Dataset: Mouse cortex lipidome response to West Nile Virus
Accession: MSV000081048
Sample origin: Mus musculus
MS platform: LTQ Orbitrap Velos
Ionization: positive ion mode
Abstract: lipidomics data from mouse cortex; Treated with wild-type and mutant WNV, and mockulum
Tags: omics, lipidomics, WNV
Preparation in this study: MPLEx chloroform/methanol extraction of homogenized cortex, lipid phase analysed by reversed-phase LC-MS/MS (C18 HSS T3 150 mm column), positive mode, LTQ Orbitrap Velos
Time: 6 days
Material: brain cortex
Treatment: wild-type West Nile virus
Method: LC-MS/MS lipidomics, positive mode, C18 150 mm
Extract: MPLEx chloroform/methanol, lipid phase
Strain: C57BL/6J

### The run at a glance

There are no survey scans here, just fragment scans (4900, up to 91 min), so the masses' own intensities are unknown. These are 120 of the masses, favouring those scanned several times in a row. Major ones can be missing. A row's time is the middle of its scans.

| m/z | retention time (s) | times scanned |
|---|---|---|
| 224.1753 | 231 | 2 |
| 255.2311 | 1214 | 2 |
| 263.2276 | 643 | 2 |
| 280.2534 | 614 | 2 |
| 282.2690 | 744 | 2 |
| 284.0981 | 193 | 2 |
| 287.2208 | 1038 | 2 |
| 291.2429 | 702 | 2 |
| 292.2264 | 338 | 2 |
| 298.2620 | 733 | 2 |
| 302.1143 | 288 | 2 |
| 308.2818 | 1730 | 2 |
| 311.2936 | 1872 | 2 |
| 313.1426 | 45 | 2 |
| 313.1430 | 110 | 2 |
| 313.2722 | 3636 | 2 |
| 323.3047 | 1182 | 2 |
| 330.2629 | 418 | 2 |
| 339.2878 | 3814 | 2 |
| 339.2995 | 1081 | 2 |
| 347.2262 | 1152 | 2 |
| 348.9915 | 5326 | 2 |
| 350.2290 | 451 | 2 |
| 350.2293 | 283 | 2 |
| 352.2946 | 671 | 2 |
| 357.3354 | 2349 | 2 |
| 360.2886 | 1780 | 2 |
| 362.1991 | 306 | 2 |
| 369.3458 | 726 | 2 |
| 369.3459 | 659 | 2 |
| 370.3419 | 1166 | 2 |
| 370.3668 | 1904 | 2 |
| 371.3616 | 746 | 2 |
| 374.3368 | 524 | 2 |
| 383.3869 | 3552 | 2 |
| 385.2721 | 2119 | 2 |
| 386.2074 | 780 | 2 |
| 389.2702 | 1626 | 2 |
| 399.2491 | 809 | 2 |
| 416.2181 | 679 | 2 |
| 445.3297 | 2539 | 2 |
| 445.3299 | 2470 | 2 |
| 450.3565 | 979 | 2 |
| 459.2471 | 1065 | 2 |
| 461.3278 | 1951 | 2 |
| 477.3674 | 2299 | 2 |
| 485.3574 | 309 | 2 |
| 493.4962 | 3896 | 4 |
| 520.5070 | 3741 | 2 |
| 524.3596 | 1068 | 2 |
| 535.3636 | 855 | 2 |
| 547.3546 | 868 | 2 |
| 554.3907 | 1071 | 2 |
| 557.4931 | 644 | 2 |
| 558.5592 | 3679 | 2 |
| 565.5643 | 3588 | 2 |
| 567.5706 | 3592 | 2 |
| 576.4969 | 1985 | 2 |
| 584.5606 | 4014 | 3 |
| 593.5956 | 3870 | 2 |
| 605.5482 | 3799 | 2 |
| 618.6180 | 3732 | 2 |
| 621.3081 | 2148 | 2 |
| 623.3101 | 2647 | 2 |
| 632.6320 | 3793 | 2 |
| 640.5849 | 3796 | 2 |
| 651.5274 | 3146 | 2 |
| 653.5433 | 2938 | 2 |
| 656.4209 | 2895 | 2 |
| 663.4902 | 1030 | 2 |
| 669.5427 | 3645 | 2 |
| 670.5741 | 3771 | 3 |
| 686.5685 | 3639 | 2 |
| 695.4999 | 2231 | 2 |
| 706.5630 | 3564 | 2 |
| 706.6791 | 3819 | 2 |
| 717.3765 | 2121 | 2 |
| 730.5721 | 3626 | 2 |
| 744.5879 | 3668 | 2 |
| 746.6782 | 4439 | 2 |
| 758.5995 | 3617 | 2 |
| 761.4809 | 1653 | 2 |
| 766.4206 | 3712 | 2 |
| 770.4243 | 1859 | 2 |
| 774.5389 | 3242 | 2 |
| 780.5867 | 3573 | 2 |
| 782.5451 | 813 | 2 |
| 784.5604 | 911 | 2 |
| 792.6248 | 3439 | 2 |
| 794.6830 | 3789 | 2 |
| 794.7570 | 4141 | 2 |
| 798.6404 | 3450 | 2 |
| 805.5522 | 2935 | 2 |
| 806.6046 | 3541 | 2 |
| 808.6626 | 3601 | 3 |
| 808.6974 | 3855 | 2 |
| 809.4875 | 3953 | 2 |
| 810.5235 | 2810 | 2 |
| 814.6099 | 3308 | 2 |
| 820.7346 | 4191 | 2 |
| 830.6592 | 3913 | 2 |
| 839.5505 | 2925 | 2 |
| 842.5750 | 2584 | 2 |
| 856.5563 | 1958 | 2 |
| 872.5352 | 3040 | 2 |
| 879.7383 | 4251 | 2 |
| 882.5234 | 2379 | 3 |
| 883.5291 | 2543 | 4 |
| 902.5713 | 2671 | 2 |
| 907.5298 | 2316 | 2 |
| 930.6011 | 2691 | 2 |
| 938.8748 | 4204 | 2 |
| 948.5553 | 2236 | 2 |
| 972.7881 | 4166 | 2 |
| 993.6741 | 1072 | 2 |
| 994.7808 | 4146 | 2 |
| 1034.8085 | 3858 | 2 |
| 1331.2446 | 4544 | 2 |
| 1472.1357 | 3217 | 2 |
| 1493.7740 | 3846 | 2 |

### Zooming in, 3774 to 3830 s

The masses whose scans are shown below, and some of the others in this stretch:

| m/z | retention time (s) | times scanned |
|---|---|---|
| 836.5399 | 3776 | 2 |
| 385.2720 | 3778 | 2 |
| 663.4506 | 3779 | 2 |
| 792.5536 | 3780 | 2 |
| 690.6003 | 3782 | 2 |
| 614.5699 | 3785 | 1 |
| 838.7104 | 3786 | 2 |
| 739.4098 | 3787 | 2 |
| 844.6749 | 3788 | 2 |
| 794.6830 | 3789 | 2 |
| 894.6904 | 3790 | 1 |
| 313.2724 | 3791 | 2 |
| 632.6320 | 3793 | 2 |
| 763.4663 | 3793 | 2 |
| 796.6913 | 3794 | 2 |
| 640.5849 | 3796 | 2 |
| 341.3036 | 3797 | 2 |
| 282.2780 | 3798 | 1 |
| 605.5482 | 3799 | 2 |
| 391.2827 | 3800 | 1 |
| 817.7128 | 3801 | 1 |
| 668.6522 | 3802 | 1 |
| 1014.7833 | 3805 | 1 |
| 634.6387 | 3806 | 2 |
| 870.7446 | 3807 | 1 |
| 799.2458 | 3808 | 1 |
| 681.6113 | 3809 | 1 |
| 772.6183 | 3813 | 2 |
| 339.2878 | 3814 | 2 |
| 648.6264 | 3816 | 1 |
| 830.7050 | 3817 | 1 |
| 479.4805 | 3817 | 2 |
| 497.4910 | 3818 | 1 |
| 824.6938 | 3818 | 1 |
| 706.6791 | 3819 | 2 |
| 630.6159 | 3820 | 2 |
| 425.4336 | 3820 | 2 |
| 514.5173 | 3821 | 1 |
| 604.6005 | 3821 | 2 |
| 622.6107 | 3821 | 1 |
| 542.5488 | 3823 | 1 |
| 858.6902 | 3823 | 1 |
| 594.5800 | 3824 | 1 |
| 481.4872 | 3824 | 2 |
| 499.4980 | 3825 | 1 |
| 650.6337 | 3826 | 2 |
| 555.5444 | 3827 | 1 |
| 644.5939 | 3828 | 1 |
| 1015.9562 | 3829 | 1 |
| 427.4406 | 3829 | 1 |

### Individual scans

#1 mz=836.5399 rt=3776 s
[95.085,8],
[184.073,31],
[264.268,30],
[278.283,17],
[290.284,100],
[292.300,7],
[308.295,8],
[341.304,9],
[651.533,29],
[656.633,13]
Ion C46H79NO10P+, likely [M+H]+ of C46H78NO10P; structure open.
Assigned peaks:
  95.085 C7H11+
  184.073 C5H15NO4P+
  264.268 C18H34N+
  278.283 C19H36N+
  290.284 C20H36N+
  292.300 C20H38N+
  308.295 C20H38NO+
  341.304 C21H41O3+

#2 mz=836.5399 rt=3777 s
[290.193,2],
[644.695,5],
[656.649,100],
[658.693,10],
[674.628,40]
Tentative composition C46H79NO10P+. A better scan would help confirm this. Much of the strong signal is not assigned to this ion.

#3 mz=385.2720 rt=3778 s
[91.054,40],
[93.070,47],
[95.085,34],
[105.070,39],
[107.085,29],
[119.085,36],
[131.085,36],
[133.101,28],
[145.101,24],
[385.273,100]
The ion is C25H37O3+.
Assigned peaks:
  91.054 C7H7+
  93.070 C7H9+
  95.085 C7H11+
  105.070 C8H9+
  107.085 C8H11+
  119.085 C9H11+
  131.085 C10H11+
  133.101 C10H13+
  145.101 C11H13+
  385.273 C25H37O3+ (precursor)

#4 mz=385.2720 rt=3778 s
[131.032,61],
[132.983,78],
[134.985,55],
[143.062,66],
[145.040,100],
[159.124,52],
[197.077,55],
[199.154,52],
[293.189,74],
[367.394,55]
The ion is C25H37O3+. A better scan would help confirm this. Much of the strong signal is not assigned to this ion.

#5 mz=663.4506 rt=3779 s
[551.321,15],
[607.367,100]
The ion is C42H64O4P+. A better scan would help confirm this. Much of the strong signal is not assigned to this ion.

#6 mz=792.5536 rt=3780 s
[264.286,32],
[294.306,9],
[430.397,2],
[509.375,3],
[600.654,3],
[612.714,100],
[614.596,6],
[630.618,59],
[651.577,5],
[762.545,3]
The ion is C45H79NO8P+. A better scan would help confirm this. Much of the strong signal is not assigned to this ion.

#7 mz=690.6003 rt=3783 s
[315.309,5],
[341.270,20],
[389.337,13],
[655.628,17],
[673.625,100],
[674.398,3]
Reads as inorganic or metal-containing ion.

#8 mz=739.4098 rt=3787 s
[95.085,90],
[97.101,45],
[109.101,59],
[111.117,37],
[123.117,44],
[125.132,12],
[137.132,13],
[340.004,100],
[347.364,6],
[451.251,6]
Low-mass fragments fit 137.132 C10H17+, 125.132 C9H17+, 123.117 C9H15+, 111.117 C8H15+, 109.101 C8H13+, 97.101 C7H13+, 95.085 C7H11+. Formula: undetermined. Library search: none.

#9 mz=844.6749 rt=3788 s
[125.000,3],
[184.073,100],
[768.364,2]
Ion C48H95NO8P+, likely [M+H]+ of C48H94NO8P; structure open. Likely class: Glycerophospholipids.
Assigned peaks:
  184.073 C5H15NO4P+

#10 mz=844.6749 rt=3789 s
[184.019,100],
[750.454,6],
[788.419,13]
The ion is C48H95NO8P+. A better scan would help confirm this.

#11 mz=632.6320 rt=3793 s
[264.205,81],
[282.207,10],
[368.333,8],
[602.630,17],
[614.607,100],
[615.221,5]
The ion is C42H82NO2+. A better scan would help confirm this. Much of the strong signal is not assigned to this ion.

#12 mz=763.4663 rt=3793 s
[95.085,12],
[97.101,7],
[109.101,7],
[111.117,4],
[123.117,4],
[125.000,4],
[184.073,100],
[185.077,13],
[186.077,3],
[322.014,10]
Low-mass fragments fit 109.101 C8H13+, 97.101 C7H13+, 95.085 C7H11+. Formula: undetermined. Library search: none.

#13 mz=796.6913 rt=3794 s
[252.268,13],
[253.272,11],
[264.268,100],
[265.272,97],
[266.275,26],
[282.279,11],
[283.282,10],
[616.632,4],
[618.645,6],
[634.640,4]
Tentative composition C48H92NO7+. What was isolated is the M+2 isotope of that ion.

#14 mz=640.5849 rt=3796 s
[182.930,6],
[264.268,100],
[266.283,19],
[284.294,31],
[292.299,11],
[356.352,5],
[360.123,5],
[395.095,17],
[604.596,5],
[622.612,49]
Tentatively the lipid Cer 39:1;O4 (C39H77NO5, [M+H]+).
Assigned peaks:
  264.268 C18H34N+
  284.294 C18H38NO+
  292.299 C20H38N+
  356.352 C22H46NO2+

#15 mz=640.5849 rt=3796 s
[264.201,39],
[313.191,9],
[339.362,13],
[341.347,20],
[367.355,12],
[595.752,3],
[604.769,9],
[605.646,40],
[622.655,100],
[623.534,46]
Tentative composition C39H78NO5+. Much of the strong signal is not assigned to this ion.

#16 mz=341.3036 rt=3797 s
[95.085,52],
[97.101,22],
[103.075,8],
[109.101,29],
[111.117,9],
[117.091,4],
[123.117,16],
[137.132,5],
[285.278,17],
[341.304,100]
The ion is C21H41O3+.
Assigned peaks:
  95.085 C7H11+
  97.101 C7H13+
  103.075 C5H11O2+
  109.101 C8H13+
  111.117 C8H15+
  117.091 C6H13O2+
  123.117 C9H15+
  137.132 C10H17+
  285.278 C18H37O2+
  341.304 C21H41O3+ (precursor)

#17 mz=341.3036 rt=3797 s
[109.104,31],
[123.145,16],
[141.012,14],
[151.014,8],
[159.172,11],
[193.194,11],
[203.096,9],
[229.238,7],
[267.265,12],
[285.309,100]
The ion is C21H41O3+. A better scan would help confirm this. Much of the strong signal is not assigned to this ion.

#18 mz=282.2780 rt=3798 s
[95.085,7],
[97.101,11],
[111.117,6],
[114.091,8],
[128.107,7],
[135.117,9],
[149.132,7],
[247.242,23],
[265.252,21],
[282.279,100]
Tentatively the lipid FA 18:1 amide (C18H35NO, [M+H]+).
Assigned peaks:
  95.085 C7H11+
  97.101 C7H13+
  111.117 C8H15+
  114.091 C6H12NO+
  128.107 C7H14NO+
  135.117 C10H15+
  149.132 C11H17+
  247.242 C18H31+
  265.252 C18H33O+
  282.279 C18H36NO+ (precursor)

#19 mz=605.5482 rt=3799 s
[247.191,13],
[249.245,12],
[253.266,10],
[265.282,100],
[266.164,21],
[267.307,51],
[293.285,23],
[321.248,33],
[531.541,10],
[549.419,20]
Tentative composition C39H73O4+.

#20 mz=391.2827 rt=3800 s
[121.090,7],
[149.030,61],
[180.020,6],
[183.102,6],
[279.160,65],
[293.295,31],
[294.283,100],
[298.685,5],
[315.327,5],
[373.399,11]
The ion is C24H39O4+. A better scan would help confirm this. Much of the strong signal is not assigned to this ion.

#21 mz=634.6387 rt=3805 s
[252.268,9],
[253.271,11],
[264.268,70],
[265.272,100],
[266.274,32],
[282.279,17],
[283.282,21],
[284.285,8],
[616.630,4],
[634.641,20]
Tentative composition C42H82NO2+. What was isolated is the M+2 isotope of that ion.

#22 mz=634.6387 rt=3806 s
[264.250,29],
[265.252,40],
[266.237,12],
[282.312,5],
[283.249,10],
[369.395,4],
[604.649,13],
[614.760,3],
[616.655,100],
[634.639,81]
Tentative composition C42H82NO2+. What was isolated is the M+2 isotope of that ion.

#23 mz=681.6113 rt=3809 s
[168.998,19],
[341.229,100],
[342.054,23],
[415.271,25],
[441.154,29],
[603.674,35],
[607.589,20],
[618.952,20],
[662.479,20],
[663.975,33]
Tentative composition C41H81N2O5+. A better scan would help confirm this.

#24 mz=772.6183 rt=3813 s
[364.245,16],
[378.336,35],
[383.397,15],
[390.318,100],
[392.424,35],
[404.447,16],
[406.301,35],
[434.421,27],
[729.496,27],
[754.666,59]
Tentative composition C44H87NO7P+.

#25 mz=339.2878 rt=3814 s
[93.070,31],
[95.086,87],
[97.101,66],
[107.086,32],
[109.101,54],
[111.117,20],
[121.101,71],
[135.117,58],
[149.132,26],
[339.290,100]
The ion is C21H39O3+.
Assigned peaks:
  93.070 C7H9+
  95.086 C7H11+
  97.101 C7H13+
  107.086 C8H11+
  109.101 C8H13+
  111.117 C8H15+
  121.101 C9H13+
  135.117 C10H15+
  149.132 C11H17+
  339.290 C21H39O3+ (precursor)

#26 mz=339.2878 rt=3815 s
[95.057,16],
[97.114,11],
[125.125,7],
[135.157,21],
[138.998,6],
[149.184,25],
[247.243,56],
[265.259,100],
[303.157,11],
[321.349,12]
The ion is C21H39O3+. A better scan would help confirm this. Much of the strong signal is not assigned to this ion.

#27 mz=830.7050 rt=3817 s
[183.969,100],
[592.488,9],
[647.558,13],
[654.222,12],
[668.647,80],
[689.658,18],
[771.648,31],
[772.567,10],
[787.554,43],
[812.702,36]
Tentative composition C48H96NO9+.

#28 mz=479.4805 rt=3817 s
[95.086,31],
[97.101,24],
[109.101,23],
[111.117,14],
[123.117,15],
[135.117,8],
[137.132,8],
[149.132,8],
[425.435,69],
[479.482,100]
Tentative composition C32H63O2+.
Assigned peaks:
  95.086 C7H11+
  97.101 C7H13+
  109.101 C8H13+
  111.117 C8H15+
  123.117 C9H15+
  135.117 C10H15+
  137.132 C10H17+
  149.132 C11H17+
  425.435 C28H57O2+
  479.482 C32H63O2+ (precursor)

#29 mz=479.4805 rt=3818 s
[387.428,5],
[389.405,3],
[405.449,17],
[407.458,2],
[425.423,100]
Tentative composition C32H63O2+. A better scan would help confirm this. Much of the strong signal is not assigned to this ion.

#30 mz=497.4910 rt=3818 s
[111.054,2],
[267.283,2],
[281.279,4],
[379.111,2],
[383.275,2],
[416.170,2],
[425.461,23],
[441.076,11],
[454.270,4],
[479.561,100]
Tentative composition C32H65O3+. A better scan would help confirm this. Much of the strong signal is not assigned to this ion.

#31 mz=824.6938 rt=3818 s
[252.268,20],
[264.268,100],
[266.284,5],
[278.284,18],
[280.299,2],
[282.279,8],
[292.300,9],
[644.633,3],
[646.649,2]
[M+H]+ of HexCer 18:1;O2/25:1, C49H93NO8 (rule-based lipid annotation).
Assigned peaks:
  252.268 C17H34N+
  264.268 C18H34N+
  266.284 C18H36N+
  278.284 C19H36N+
  282.279 C18H36NO+
  292.300 C20H38N+

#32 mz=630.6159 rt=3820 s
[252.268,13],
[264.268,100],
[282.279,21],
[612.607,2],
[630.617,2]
Tentatively the lipid Cer 42:2;O2 (C42H81NO3, [M+H-H2O]+).
Assigned peaks:
  252.268 C17H34N+
  264.268 C18H34N+
  282.279 C18H36NO+
  630.617 C42H80NO2+ (precursor)

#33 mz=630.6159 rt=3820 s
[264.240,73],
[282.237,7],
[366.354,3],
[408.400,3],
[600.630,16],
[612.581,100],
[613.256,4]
Tentatively the lipid Cer 42:2;O2 (C42H81NO3, [M+H-H2O]+). A better scan would help confirm this.
Assigned peaks:
  612.581 C42H76O2+•

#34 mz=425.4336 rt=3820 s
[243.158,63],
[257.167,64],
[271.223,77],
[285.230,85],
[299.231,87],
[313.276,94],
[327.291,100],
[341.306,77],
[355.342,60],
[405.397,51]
Tentative composition C28H57O2+. Much of the strong signal is not assigned to this ion.

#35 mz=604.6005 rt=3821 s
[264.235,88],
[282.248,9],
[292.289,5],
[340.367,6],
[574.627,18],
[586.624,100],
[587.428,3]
Tentative composition C40H78NO2+. A better scan would help confirm this. Much of the strong signal is not assigned to this ion.

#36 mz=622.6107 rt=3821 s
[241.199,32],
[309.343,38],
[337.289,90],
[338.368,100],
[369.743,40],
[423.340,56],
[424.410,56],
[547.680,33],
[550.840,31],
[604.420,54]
Tentative composition C40H80NO3+. A better scan would help confirm this. Much of the strong signal is not assigned to this ion.

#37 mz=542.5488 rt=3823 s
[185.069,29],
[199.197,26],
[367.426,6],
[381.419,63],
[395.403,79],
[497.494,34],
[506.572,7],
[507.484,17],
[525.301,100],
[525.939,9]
Tentative composition C34H72NO3+. A better scan would help confirm this. Much of the strong signal is not assigned to this ion.

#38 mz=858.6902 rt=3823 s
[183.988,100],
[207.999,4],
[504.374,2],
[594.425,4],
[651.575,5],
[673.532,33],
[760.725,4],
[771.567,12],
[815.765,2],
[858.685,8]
Tentative composition C49H97NO8P+. A better scan would help confirm this.

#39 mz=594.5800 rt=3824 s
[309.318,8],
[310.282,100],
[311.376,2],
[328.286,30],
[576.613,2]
Tentative composition C38H76NO3+. Much of the strong signal is not assigned to this ion.

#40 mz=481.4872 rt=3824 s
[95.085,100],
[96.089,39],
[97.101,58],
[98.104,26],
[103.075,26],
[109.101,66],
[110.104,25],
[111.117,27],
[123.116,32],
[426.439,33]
Low-mass fragments fit 123.116 C9H15+, 111.117 C8H15+, 109.101 C8H13+, 103.075 C5H11O2+, 97.101 C7H13+, 95.085 C7H11+. Formula: undetermined. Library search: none.

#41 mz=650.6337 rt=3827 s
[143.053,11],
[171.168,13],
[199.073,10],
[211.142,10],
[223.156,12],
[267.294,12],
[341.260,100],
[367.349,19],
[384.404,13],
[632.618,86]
Tentative composition C42H82NO3+. What was isolated is the M+2 isotope of that ion.

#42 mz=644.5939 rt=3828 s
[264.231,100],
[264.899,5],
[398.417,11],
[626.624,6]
Tentative composition C42H78NO3+.
Assigned peaks:
  264.231 C17H30NO+

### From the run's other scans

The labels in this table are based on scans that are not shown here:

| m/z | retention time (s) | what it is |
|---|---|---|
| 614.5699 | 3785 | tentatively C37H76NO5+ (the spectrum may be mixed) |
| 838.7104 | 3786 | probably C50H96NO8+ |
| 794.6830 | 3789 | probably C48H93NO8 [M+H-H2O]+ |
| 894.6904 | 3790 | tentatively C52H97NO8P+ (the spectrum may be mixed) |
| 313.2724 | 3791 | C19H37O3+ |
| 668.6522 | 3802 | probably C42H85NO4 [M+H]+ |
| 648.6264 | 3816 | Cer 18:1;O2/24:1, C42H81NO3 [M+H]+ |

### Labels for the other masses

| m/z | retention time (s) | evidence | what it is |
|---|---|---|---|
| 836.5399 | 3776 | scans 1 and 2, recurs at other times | probably C46H78NO10P [M+H]+ (perhaps background, or a peak's tail) |
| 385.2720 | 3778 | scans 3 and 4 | C25H37O3+ |
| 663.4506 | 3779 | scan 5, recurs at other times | probably C42H64O4P+ (the spectrum may be mixed) (perhaps background, or a peak's tail) |
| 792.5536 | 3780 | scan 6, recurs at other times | probably C45H79NO8P+ (the spectrum may be mixed) (perhaps background, or a peak's tail) |
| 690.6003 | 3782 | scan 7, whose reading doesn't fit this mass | not assigned |
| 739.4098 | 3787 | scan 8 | not assigned |
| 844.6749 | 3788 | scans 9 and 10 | probably C48H94NO8P [M+H]+ |
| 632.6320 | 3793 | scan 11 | probably C42H82NO2+ (the spectrum may be mixed) |
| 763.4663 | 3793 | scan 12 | not assigned |
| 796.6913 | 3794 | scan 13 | perhaps an isotope peak of C48H92NO7+ |
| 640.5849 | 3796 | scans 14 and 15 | tentatively Cer 39:1;O4, C39H77NO5 [M+H]+ |
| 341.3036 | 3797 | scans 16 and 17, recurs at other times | C21H41O3+ (perhaps background, or a peak's tail) |
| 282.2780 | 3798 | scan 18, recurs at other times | tentatively FA 18:1 amide, C18H35NO [M+H]+, usually a lab contaminant (perhaps background, or a peak's tail) |
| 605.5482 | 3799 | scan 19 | tentatively C39H73O4+ |
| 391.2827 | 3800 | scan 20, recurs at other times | probably C24H39O4+ (the spectrum may be mixed) (perhaps background, or a peak's tail) |
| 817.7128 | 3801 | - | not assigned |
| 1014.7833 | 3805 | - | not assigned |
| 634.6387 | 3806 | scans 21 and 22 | perhaps an isotope peak of C42H82NO2+ |
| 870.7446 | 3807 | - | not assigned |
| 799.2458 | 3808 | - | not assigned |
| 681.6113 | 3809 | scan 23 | tentatively C41H81N2O5+ |
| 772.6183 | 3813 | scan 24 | tentatively C44H87NO7P+ |
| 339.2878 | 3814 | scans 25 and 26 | C21H39O3+ |
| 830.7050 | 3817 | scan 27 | tentatively C48H96NO9+ |
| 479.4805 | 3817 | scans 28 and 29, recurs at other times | tentatively C32H63O2+ (perhaps background, or a peak's tail) |
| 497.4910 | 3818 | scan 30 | tentatively C32H65O3+ (the spectrum may be mixed) |
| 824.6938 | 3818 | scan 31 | HexCer 18:1;O2/25:1, C49H93NO8 [M+H]+ |
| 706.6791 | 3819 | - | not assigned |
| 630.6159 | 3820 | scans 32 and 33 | tentatively Cer 42:2;O2, C42H81NO3 [M+H-H2O]+ |
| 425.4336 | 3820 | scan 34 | tentatively C28H57O2+ (the spectrum may be mixed) |
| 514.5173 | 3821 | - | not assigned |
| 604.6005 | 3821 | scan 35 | tentatively C40H78NO2+ (the spectrum may be mixed) |
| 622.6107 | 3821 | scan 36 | tentatively C40H80NO3+ (the spectrum may be mixed) |
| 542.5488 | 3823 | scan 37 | tentatively C34H72NO3+ (the spectrum may be mixed) |
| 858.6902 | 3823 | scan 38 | tentatively C49H97NO8P+ |
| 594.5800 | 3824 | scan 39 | tentatively C38H76NO3+ (the spectrum may be mixed) |
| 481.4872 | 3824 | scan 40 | not assigned |
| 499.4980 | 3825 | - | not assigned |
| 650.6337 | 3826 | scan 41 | perhaps an isotope peak of C42H82NO3+ |
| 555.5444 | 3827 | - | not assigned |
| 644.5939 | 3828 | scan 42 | tentatively C42H78NO3+ |
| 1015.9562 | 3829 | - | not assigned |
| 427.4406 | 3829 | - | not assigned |